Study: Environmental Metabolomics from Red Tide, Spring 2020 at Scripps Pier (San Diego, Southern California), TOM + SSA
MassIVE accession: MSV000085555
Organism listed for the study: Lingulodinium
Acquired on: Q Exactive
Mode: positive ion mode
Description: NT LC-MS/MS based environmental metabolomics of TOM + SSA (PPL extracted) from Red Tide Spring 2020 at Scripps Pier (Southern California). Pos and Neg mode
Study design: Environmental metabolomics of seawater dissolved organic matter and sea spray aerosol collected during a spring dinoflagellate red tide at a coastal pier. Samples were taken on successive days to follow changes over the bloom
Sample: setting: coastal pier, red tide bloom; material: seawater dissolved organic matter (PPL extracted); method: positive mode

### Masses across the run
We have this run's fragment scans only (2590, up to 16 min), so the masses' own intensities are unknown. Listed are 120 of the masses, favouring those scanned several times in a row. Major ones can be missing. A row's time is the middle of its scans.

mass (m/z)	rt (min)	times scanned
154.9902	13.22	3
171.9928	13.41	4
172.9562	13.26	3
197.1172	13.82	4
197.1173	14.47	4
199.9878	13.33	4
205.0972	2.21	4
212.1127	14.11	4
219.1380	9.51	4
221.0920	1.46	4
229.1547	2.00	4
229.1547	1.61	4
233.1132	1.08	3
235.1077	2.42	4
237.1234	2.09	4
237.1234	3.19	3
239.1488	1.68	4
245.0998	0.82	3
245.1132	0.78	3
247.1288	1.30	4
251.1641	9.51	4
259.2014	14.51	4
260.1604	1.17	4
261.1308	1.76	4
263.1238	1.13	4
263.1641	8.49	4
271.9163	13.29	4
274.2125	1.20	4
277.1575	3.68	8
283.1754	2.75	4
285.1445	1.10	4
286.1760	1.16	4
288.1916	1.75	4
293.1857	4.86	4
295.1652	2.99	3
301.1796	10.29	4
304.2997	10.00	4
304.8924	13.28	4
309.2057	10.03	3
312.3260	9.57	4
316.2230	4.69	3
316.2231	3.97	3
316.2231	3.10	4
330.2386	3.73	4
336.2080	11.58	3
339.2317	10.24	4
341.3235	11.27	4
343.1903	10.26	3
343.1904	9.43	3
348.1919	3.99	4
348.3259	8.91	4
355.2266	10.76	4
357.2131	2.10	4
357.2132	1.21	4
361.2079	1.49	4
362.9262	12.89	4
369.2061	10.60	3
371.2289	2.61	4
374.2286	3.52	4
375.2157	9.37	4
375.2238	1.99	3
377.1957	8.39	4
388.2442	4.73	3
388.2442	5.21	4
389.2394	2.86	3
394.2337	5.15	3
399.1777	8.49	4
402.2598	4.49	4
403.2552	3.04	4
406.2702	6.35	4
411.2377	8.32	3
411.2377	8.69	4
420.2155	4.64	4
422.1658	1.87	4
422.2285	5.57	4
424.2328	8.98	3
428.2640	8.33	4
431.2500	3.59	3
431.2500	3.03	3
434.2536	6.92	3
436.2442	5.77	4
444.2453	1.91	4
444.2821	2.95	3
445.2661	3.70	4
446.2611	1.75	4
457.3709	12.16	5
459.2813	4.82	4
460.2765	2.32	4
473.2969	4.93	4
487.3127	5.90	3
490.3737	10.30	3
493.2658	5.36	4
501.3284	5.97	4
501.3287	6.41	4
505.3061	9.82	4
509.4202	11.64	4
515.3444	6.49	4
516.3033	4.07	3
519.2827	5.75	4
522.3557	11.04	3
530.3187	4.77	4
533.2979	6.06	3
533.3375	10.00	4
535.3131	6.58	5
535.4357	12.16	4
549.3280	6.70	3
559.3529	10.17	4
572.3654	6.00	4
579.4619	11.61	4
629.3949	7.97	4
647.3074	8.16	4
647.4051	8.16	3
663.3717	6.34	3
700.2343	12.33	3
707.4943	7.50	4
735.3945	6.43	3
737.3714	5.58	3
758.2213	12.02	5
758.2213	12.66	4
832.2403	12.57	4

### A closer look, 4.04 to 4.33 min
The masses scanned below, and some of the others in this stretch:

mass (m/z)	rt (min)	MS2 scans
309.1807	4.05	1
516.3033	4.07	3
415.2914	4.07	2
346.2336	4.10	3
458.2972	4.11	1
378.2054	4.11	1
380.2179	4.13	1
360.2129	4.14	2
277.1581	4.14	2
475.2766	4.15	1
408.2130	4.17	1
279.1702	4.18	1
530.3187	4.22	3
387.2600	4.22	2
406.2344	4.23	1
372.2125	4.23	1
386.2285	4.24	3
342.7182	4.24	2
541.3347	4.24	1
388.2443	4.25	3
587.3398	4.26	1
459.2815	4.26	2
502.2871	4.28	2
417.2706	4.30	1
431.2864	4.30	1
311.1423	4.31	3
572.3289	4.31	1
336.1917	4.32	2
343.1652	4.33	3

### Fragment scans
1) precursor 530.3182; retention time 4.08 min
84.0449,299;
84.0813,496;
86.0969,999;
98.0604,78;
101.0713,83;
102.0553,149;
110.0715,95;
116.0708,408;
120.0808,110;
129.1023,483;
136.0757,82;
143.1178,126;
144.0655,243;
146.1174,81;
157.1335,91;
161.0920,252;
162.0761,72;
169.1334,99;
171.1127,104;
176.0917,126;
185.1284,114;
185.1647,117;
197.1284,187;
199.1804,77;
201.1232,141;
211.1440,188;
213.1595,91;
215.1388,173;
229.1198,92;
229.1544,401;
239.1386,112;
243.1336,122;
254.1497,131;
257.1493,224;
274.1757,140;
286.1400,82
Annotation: Ion formula probably C24H44N5O8+. A better scan would help confirm this.

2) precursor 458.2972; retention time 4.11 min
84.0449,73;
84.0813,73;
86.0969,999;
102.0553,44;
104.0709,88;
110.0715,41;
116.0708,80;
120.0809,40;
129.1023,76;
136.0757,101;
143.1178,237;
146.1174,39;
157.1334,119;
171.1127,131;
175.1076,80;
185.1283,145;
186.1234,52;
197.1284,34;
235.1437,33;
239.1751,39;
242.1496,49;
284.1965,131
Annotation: Ion formula probably C21H40N5O6+.

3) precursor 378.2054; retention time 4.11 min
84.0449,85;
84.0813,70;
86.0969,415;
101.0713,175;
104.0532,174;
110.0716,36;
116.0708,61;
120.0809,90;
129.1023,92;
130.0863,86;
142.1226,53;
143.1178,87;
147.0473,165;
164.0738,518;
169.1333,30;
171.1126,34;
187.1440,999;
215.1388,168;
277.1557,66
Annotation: Ion C16H32N3O5S+, likely [M+H]+ of C16H31N3O5S; structure open.

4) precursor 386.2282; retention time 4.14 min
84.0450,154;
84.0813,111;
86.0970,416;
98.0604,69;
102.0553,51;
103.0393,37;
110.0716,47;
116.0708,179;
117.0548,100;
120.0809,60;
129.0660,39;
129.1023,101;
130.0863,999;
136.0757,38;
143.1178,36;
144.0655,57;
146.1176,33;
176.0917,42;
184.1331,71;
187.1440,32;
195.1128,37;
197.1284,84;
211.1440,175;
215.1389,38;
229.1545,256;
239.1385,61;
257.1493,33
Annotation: Ion C18H32N3O6+, likely [M+H]+ of C18H31N3O6; structure open.

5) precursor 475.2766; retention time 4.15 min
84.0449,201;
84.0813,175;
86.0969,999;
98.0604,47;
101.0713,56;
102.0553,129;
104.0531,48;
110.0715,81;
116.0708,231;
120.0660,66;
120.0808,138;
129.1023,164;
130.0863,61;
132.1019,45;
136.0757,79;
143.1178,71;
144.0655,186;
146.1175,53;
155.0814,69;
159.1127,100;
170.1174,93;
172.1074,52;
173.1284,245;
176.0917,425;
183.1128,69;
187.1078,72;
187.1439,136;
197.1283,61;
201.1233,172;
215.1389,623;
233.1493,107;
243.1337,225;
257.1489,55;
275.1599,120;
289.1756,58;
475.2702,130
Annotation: Ion formula probably C21H39N4O8+. This ion alone may not settle the call.

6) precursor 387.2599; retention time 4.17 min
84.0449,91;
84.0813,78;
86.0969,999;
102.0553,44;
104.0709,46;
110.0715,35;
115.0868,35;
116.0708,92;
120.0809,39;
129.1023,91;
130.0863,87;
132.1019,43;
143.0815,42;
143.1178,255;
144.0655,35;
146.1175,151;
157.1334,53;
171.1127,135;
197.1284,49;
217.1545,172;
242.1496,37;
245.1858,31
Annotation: Ion C18H35N4O5+, likely [M+H]+ of C18H34N4O5; structure open.

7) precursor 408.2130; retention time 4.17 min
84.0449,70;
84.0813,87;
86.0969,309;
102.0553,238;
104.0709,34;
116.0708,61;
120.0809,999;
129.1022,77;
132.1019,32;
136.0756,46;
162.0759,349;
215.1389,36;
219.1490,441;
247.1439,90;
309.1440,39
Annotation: Ion C20H30N3O6+, likely [M+H]+ of C20H29N3O6; structure open.

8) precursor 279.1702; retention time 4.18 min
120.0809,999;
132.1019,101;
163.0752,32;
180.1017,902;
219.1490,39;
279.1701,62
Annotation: Ion C15H23N2O3+, likely [M+H]+ of C15H22N2O3; structure open. Class: Carboxylic acids and derivatives.
Possible structures for C15H22N2O3 [M+H]+ (probability):
- COC(=O)C(Cc1ccccc1)NC(=O)C(N)C(C)C: 19%
- none of these: 81%

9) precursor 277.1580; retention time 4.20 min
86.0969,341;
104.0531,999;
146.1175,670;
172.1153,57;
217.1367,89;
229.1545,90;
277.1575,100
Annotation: Ion C12H25N2O3S+, likely [M+H]+ of C12H24N2O3S; structure open. Class: Carboxylic acids and derivatives.

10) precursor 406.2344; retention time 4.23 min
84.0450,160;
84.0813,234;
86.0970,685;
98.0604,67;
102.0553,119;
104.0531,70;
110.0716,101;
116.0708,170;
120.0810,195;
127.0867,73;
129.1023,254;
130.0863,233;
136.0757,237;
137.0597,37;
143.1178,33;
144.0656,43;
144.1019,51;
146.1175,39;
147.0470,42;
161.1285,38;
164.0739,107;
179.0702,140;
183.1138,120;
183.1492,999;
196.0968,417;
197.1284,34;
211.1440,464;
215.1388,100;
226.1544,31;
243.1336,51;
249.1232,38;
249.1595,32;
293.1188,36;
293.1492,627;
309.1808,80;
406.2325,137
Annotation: Ion C21H32N3O5+, likely [M+H]+ of C21H31N3O5; structure open.

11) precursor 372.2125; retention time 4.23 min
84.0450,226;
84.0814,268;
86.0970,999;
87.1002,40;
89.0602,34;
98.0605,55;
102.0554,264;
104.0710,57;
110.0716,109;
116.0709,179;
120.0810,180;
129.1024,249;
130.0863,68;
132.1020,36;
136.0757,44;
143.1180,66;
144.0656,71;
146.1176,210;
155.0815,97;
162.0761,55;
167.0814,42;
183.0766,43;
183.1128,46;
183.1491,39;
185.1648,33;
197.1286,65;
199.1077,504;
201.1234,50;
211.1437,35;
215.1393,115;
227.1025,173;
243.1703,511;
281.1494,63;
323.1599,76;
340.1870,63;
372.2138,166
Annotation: Ion C17H30N3O6+, likely [M+H]+ of C17H29N3O6; structure open.

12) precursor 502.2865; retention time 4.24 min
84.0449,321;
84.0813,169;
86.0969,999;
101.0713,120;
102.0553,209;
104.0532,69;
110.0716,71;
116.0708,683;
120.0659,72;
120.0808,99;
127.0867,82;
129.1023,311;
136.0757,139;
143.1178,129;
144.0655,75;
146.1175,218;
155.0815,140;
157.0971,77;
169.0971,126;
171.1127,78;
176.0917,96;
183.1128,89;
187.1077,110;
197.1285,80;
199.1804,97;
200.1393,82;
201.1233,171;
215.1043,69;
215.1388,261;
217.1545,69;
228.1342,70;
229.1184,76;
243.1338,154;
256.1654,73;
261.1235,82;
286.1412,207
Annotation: Ion C22H40N5O8+, likely [M+H]+ of C22H39N5O8; structure open. A better scan would help confirm this.

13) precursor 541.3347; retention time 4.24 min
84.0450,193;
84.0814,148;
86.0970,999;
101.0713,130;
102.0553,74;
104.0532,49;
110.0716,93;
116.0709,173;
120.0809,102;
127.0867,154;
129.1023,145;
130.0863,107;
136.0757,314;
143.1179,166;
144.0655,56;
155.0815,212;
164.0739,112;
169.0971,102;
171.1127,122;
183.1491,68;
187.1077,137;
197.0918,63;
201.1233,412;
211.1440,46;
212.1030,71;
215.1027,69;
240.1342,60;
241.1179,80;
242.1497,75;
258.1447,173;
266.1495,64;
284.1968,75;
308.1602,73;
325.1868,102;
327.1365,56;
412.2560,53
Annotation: Ion formula probably C25H45N6O7+. This spectrum alone may not be enough to confirm it.

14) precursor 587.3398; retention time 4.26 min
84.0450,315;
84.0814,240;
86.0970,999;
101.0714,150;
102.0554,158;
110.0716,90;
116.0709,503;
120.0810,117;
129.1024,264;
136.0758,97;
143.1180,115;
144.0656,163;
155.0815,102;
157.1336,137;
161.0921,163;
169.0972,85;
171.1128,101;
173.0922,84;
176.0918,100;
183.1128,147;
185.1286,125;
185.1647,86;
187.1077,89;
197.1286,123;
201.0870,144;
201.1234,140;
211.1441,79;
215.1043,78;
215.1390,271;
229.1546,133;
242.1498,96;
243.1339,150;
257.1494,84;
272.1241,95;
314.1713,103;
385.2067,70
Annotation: Ion formula probably C26H47N6O9+. This ion alone may not settle the call.

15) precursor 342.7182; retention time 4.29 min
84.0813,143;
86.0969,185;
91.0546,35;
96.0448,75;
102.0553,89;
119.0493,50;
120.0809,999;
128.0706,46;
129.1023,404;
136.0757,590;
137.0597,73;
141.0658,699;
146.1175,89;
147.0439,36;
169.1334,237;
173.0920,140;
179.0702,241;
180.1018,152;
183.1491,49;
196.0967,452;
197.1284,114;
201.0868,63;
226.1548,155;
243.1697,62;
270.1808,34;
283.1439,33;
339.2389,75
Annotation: Low-mass fragments fit 141.0658 C6H9N2O2+, 136.0757 C8H10NO+, 102.0553 C4H8NO2+, 96.0448 C5H6NO+, 86.0969 C5H12N+. Often a marker: 136.0757 (tyrosine immonium), 86.0969 (leucine or isoleucine immonium); isomers are possible. Formula: undetermined. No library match.

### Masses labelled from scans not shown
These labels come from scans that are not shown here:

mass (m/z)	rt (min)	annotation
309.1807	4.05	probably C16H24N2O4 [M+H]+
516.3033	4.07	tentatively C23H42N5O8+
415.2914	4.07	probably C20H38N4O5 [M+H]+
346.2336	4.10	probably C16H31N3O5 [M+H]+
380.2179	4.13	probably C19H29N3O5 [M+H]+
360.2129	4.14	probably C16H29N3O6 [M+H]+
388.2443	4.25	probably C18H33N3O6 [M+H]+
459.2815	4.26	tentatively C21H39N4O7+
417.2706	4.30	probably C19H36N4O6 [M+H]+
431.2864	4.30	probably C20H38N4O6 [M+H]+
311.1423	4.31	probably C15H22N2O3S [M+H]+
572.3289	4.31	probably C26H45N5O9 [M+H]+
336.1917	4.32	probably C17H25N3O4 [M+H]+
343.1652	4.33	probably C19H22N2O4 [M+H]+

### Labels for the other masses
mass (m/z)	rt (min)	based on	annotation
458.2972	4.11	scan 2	tentatively C21H40N5O6+
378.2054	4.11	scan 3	probably C16H31N3O5S [M+H]+
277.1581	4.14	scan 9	probably C12H24N2O3S [M+H]+
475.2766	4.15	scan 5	tentatively C21H39N4O8+
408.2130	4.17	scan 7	probably C20H29N3O6 [M+H]+
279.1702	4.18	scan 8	probably C15H22N2O3 [M+H]+
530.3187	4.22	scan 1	tentatively C24H44N5O8+
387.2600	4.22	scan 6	probably C18H34N4O5 [M+H]+
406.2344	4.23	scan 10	probably C21H31N3O5 [M+H]+
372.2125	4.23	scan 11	probably C17H29N3O6 [M+H]+
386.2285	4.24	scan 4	probably C18H31N3O6 [M+H]+
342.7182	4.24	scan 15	unassigned
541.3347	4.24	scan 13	tentatively C25H45N6O7+
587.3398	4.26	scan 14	tentatively C26H47N6O9+
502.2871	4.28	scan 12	probably C22H39N5O8 [M+H]+